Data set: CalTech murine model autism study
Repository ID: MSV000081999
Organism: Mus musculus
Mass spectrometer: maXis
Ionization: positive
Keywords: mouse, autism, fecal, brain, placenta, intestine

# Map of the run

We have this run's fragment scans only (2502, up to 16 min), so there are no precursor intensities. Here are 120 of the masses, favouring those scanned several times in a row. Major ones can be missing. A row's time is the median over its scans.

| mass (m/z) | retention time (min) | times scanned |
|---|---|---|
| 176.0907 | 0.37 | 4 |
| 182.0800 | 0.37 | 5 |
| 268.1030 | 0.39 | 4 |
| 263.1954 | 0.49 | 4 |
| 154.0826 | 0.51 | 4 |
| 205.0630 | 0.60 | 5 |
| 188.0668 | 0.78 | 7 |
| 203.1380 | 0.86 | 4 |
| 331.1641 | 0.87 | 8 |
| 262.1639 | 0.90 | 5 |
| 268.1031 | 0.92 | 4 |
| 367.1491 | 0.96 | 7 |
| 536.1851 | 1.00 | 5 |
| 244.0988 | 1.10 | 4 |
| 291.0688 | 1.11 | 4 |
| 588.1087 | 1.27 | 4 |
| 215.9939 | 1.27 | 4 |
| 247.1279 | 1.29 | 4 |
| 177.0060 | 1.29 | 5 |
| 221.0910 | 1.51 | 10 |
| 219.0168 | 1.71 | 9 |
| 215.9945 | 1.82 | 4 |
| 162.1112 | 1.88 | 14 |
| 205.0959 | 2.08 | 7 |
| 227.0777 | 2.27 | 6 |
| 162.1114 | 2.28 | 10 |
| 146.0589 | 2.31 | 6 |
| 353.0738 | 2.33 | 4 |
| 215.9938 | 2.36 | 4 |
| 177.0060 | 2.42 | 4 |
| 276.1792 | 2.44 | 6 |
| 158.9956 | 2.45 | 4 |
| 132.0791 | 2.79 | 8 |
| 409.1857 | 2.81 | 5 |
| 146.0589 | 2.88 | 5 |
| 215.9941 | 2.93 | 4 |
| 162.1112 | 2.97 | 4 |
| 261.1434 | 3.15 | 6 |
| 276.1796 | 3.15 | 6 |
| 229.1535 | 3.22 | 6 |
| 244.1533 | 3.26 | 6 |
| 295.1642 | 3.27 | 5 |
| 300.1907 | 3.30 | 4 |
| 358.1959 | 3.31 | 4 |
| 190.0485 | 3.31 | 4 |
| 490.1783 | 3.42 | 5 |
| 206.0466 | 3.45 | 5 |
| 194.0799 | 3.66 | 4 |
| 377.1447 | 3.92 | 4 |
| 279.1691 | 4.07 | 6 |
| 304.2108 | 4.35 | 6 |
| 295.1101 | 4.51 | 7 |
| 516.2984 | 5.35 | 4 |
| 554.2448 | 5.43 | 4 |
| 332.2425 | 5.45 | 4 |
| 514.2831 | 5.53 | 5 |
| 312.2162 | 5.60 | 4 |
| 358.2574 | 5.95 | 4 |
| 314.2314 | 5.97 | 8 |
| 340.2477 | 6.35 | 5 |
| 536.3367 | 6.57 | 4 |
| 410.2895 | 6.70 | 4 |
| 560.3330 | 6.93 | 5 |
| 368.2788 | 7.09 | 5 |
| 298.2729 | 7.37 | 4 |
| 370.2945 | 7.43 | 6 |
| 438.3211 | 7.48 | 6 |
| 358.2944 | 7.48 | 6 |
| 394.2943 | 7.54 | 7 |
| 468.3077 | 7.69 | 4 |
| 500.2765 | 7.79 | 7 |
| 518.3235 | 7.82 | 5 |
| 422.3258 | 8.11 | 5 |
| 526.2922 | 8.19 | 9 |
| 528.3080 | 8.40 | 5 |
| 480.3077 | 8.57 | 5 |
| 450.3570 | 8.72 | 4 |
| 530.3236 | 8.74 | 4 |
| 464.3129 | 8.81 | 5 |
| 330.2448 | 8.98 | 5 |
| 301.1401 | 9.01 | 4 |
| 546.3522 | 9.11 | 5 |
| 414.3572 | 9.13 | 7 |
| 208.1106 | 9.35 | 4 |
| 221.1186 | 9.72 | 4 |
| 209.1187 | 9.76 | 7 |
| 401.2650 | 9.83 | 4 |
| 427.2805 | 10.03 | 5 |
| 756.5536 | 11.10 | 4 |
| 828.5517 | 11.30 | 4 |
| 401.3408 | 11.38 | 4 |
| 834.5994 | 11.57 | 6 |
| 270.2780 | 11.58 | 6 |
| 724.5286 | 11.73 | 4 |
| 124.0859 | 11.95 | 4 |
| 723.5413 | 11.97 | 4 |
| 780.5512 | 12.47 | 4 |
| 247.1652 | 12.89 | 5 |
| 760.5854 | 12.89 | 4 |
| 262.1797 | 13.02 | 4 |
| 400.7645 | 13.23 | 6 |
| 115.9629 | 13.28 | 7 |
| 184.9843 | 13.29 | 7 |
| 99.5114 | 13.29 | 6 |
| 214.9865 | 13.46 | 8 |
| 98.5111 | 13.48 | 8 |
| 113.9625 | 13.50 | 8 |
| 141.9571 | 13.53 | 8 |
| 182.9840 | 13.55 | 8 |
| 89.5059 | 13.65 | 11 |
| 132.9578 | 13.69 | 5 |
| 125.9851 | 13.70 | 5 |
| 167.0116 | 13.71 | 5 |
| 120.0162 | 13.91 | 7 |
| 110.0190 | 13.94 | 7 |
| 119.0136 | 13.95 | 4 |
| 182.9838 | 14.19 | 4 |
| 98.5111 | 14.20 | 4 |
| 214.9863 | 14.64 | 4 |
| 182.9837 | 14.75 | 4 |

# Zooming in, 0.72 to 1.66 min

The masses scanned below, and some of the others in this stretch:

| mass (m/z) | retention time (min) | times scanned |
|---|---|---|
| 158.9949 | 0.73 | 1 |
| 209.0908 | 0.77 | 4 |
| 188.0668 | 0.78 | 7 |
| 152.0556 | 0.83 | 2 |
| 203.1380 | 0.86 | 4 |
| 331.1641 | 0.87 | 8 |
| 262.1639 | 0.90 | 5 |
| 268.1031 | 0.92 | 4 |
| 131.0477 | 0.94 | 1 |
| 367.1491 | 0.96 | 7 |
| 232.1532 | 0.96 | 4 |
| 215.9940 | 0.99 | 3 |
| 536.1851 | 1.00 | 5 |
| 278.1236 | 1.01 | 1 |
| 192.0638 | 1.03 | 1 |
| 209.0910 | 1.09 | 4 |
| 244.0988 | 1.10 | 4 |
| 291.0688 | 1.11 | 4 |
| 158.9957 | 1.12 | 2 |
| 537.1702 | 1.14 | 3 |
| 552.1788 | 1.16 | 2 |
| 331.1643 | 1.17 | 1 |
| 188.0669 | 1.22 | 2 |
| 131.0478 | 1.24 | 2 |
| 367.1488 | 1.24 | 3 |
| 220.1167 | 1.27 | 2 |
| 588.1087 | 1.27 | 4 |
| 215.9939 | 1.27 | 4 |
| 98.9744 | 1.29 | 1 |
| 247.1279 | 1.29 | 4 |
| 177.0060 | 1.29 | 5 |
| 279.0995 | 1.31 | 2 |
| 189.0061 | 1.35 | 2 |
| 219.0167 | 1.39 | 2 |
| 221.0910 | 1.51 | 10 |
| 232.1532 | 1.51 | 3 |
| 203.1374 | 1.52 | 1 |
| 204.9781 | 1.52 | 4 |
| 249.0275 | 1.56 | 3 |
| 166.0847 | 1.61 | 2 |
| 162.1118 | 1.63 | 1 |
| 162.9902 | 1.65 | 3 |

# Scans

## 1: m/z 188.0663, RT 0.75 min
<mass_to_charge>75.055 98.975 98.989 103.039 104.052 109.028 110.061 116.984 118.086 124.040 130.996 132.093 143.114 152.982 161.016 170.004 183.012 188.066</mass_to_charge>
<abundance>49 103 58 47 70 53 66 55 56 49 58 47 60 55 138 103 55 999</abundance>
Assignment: Composition C9H11NNaO2+; not identified further. Another ion of the same compound would help confirm this.

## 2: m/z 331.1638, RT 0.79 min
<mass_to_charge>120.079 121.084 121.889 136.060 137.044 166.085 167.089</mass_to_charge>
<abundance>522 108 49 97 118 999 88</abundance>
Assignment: Composition C18H23N2O4+; not identified further. Class: Carboxylic acids and derivatives.
Annotated peaks: 120.079: C8H10N+; 136.060: C4H10NO4+; 166.085: C9H12NO2+

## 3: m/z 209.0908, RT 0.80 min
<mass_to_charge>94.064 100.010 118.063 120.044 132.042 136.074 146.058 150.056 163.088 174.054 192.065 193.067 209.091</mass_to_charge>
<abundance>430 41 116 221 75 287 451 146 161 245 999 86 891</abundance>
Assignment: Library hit: Kynurenine; C10H12N2O3; [M+H]+; Nc1ccccc1C(=O)CC(N)C(=O)O.
Annotated peaks: 94.064: C6H8N+; 118.063: C8H8N+; 120.044: C7H6NO+; 136.074: C8H10NO+; 146.058: C9H8NO+; 174.054: C10H8NO2+; 192.065: C10H10NO3+; 209.091: C10H13N2O3+ (precursor)

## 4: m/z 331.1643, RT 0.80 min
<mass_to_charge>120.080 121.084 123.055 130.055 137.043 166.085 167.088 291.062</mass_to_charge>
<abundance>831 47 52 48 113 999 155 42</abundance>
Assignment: Composition C18H23N2O4+; not identified further. Class: Carboxylic acids and derivatives.
Annotated peaks: 120.080: C8H10N+; 123.055: C6H7N2O+; 166.085: C9H12NO2+

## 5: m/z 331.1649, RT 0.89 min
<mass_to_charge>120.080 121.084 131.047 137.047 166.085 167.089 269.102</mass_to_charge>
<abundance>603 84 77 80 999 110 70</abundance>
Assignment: Composition C18H23N2O4+; not identified further. Class: Carboxylic acids and derivatives.
Annotated peaks: 120.080: C8H10N+; 131.047: C9H7O+; 166.085: C9H12NO2+

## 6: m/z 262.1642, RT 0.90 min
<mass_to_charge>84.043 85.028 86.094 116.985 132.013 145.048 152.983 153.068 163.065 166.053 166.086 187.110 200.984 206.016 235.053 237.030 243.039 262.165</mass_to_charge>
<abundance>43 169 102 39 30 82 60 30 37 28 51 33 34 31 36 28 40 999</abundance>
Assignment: Lipid: CAR 5:0;O (C12H23NO5, [M+H]+).
Annotated peaks: 84.043: C4H6NO+; 85.028: C4H5O2+; 145.048: C6H9O4+; 166.086: C9H12NO2+; 262.165: C12H24NO5+ (precursor)

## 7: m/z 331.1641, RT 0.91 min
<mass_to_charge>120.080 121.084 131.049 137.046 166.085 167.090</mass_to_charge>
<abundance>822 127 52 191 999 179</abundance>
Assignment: Composition C18H23N2O4+; not identified further. Class: Carboxylic acids and derivatives.
Annotated peaks: 120.080: C8H10N+; 131.049: C9H7O+; 166.085: C9H12NO2+

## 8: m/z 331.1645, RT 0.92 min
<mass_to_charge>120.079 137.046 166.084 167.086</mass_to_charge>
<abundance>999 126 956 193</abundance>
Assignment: Composition C18H23N2O4+; not identified further. Class: Carboxylic acids and derivatives.
Annotated peaks: 120.079: C8H10N+; 166.084: C9H12NO2+

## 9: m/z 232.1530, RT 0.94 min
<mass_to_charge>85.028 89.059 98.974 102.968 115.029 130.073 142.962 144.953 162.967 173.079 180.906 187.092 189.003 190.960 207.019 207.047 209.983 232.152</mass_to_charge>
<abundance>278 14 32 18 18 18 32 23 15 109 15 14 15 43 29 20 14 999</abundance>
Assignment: Composition C11H22NO4+; not identified further.
Annotated peaks: 85.028: C4H5O2+; 89.059: C4H9O2+; 173.079: C8H13O4+; 232.152: C11H22NO4+ (precursor)

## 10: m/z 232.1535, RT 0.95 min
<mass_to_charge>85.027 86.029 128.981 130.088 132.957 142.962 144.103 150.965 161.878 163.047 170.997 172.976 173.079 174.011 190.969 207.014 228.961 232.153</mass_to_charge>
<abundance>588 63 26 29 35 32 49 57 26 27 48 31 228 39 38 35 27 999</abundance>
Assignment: acylcarnitine; CAR 4:0; C11H21NO4; [M+H]+.
Annotated peaks: 85.027: C4H5O2+; 173.079: C8H13O4+; 232.153: C11H22NO4+ (precursor)

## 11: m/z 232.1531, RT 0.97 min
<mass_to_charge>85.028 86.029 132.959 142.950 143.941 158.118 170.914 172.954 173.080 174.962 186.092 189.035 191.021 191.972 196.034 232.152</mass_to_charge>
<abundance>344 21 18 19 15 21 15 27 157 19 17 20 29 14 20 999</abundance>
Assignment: Composition C11H22NO4+; not identified further.
Annotated peaks: 85.028: C4H5O2+; 158.118: C8H16NO2+; 173.080: C8H13O4+; 232.152: C11H22NO4+ (precursor)

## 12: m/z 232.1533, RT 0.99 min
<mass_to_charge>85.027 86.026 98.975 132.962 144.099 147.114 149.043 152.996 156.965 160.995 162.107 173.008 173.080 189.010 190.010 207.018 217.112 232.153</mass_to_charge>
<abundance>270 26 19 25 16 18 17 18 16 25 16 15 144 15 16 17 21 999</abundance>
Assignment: [M+H]+ of CAR 4:0, C11H21NO4 (rule-based lipid annotation).
Annotated peaks: 85.027: C4H5O2+; 173.080: C8H13O4+; 232.153: C11H22NO4+ (precursor)

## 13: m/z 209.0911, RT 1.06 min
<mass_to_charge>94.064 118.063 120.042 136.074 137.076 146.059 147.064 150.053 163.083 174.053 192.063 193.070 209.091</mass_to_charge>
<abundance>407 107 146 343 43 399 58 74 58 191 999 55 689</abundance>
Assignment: Kynurenine, C10H12N2O3, [M+H]+, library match (level 2). SMILES Nc1ccccc1C(=O)CC(N)C(=O)O. Belongs to Organic oxygen compounds > Organooxygen compounds.
Annotated peaks: 94.064: C6H8N+; 118.063: C8H8N+; 120.042: C7H6NO+; 136.074: C8H10NO+; 146.059: C9H8NO+; 150.053: C8H8NO2+; 174.053: C10H8NO2+; 192.063: C10H10NO3+; 209.091: C10H13N2O3+ (precursor)

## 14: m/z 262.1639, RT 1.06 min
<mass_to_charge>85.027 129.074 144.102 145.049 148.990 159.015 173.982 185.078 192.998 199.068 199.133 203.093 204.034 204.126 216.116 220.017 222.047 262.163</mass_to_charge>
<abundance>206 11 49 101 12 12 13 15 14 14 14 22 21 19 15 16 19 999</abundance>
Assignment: Fragments are those of a acylcarnitine. Mass fits CAR 5:0;O, C12H23NO5, as [M+H]+.
Annotated peaks: 85.027: C4H5O2+; 144.102: C7H14NO2+; 145.049: C6H9O4+; 185.078: C9H13O4+; 199.133: C11H19O3+; 262.163: C12H24NO5+ (precursor)

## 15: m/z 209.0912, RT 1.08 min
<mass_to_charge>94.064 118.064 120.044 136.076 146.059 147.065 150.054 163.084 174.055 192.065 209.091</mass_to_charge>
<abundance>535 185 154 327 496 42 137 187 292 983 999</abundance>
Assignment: C10H12N2O3, seen as [M+H]+. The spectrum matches Kynurenine, Nc1ccccc1C(=O)CC(N)C(=O)O (MSI level 2). Class: Organic oxygen compounds > Organooxygen compounds.
Annotated peaks: 94.064: C6H8N+; 118.064: C8H8N+; 120.044: C7H6NO+; 136.076: C8H10NO+; 146.059: C9H8NO+; 150.054: C8H8NO2+; 163.084: C9H11N2O+; 174.055: C10H8NO2+; 192.065: C10H10NO3+; 209.091: C10H13N2O3+ (precursor)

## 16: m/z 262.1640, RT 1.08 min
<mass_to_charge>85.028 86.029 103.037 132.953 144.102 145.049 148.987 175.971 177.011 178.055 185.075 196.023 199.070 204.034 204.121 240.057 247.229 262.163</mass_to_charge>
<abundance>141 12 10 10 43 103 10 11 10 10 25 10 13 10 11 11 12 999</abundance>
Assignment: acylcarnitine; CAR 5:0;O; C12H23NO5; [M+H]+.
Annotated peaks: 85.028: C4H5O2+; 103.037: C4H7O3+; 144.102: C7H14NO2+; 145.049: C6H9O4+; 204.121: C9H18NO4+; 262.163: C12H24NO5+ (precursor)

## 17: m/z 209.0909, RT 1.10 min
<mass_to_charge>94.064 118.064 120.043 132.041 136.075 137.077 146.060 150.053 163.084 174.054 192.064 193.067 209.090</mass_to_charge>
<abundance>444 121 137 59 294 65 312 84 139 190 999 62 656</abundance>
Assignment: C10H12N2O3, seen as [M+H]+. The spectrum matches Kynurenine, Nc1ccccc1C(=O)CC(N)C(=O)O (MSI level 2).
Annotated peaks: 94.064: C6H8N+; 118.064: C8H8N+; 120.043: C7H6NO+; 136.075: C8H10NO+; 146.060: C9H8NO+; 150.053: C8H8NO2+; 163.084: C9H11N2O+; 174.054: C10H8NO2+; 192.064: C10H10NO3+; 209.090: C10H13N2O3+ (precursor)

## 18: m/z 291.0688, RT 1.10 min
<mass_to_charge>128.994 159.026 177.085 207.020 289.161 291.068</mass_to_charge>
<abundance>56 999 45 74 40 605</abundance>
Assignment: Likely Inosine, O=c1nc[nH]c2c1ncn2C1OC(CO)C(O)C1O (C10H12N4O5, [M+Na]+). Class: Purine nucleosides. Another ion of the same compound would help confirm this.
Annotated peaks: 159.026: C5H4N4NaO+; 291.068: C10H12N4NaO5+ (precursor)

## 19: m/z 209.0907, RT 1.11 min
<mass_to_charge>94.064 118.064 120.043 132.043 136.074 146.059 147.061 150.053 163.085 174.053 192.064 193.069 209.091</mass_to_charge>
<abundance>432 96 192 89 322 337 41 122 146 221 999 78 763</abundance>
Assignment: C10H12N2O3, seen as [M+H]+. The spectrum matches Kynurenine, c1cccc(N)c1C(=O)CC(N)C(=O)O (MSI level 2).
Annotated peaks: 94.064: C6H8N+; 118.064: C8H8N+; 120.043: C7H6NO+; 132.043: C8H6NO+; 136.074: C8H10NO+; 146.059: C9H8NO+; 150.053: C8H8NO2+; 163.085: C9H11N2O+; 174.053: C10H8NO2+; 192.064: C10H10NO3+; 209.091: C10H13N2O3+ (precursor)

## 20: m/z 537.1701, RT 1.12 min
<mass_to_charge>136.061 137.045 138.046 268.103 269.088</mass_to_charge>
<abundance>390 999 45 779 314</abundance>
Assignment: Comes out with scan 18, and together they fit one molecule, C10H12N4O5, as [M+Na]+ there and [2M+H]+ here. That would make the ion C20H25N8O10+.

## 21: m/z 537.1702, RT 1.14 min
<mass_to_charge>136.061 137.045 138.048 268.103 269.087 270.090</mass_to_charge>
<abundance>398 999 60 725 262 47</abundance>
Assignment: Appears at about the same time as scan 18, and together they fit one molecule, C10H12N4O5, as [M+Na]+ there and [2M+H]+ here. That would make the ion C20H25N8O10+.

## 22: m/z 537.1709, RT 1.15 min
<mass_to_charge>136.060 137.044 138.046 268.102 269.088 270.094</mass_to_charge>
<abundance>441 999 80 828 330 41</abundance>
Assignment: Elutes with scan 18, and the two masses fit one molecule, C10H12N4O5, as [M+Na]+ there and [2M+H]+ here. That would make the ion C20H25N8O10+.

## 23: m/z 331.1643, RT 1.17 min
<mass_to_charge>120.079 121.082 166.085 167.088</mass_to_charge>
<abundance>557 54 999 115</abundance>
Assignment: Composition C18H23N2O4+; not identified further. Class: Carboxylic acids and derivatives.
Annotated peaks: 120.079: C8H10N+; 166.085: C9H12NO2+

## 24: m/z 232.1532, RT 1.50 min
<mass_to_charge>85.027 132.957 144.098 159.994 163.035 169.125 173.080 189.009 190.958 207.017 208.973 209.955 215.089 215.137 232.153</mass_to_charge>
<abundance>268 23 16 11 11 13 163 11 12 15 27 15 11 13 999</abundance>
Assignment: Composition C11H22NO4+; not identified further.
Annotated peaks: 85.027: C4H5O2+; 173.080: C8H13O4+; 232.153: C11H22NO4+ (precursor)

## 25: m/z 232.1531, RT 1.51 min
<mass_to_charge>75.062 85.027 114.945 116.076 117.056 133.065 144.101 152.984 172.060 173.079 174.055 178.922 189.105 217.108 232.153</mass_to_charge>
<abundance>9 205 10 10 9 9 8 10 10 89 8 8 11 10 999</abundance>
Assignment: Fragments are those of a acylcarnitine. Mass fits CAR 4:0, C11H21NO4, as [M+H]+.
Annotated peaks: 85.027: C4H5O2+; 133.065: C9H9O+; 144.101: C7H14NO2+; 173.079: C8H13O4+; 232.153: C11H22NO4+ (precursor)

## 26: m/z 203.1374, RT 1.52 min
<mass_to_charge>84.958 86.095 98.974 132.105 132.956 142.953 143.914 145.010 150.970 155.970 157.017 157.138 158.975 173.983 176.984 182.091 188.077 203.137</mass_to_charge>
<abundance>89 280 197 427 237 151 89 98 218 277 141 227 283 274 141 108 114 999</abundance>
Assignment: Composition C9H19N2O3+; not identified further. A better scan would help confirm this. Much of the strong signal is not assigned to this ion.

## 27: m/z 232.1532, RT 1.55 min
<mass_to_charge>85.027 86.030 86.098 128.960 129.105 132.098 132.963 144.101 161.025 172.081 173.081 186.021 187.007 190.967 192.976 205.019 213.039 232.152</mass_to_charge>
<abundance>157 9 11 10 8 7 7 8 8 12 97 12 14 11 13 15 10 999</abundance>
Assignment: Level 3: CAR 4:0 | C11H21NO4 | [M+H]+.
Annotated peaks: 85.027: C4H5O2+; 144.101: C7H14NO2+; 173.081: C8H13O4+; 232.152: C11H22NO4+ (precursor)

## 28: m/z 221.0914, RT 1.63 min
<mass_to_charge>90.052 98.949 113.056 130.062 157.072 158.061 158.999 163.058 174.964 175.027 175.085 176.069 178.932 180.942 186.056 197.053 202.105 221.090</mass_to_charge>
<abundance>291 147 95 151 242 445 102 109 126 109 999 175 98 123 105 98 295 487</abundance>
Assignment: Best ion formula, uncertain: C11H13N2O3+.

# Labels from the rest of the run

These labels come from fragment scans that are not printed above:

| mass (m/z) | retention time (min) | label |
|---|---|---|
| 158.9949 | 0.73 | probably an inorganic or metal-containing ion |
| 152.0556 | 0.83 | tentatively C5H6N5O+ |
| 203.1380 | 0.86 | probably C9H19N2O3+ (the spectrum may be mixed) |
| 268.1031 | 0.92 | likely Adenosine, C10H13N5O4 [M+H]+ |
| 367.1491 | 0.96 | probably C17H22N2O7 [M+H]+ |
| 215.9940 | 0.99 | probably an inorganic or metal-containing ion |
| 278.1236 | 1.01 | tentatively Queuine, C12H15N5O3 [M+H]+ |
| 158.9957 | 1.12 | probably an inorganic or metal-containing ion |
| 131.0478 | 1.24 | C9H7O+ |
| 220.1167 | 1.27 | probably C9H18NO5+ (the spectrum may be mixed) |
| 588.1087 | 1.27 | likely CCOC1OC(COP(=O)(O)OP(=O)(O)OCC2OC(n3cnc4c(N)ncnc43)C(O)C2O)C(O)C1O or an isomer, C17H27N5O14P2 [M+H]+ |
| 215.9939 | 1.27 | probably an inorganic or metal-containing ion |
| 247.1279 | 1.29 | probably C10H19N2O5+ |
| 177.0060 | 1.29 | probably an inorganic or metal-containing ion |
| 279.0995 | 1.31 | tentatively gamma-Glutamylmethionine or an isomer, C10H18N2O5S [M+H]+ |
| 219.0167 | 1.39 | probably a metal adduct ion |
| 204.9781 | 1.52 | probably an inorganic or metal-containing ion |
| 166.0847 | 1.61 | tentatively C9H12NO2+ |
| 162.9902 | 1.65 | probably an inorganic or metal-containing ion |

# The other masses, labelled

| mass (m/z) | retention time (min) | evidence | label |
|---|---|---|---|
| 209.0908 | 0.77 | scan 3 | putatively Kynurenine, C10H12N2O3 [M+H]+ |
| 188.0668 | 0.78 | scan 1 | probably C9H11NNaO2+ |
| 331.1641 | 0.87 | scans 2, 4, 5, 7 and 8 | C18H23N2O4+ |
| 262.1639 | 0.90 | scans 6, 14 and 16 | CAR 5:0;O, C12H23NO5 [M+H]+ |
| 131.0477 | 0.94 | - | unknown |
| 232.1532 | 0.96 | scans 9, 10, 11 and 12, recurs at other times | CAR 4:0, C11H21NO4 [M+H]+ (perhaps background, or a peak's tail) |
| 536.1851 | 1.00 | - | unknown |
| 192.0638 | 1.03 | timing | probably [M+H-NH3]+ of the molecule that gives 209.0910 (putatively Kynurenine) |
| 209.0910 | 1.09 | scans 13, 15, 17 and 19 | putatively Kynurenine, C10H12N2O3 [M+H]+ |
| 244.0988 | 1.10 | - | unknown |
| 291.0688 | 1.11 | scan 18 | likely Inosine, C10H12N4O5 [M+Na]+ |
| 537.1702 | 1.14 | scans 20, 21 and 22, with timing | probably [2M+H]+ of the molecule that gives 291.0688 (likely Inosine) |
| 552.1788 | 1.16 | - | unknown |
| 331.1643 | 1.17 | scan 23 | C18H23N2O4+ |
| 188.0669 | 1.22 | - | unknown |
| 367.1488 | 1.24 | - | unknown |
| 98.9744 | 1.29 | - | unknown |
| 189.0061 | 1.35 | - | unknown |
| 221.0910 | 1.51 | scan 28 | tentatively C11H13N2O3+ |
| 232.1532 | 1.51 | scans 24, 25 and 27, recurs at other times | CAR 4:0, C11H21NO4 [M+H]+ (perhaps background, or a peak's tail) |
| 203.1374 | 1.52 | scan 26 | probably C9H19N2O3+ (the spectrum may be mixed) |
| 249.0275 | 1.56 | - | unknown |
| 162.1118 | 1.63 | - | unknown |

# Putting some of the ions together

- At 1.09 min, 2 masses probably come from one molecule, putatively Kynurenine (C10H12N2O3): 209.0910 [M+H]+ and 192.0638 [M+H-NH3]+.
- At 1.11 min, 2 masses probably come from one molecule, likely Inosine (C10H12N4O5): 291.0688 [M+Na]+ and 537.1702 [2M+H]+.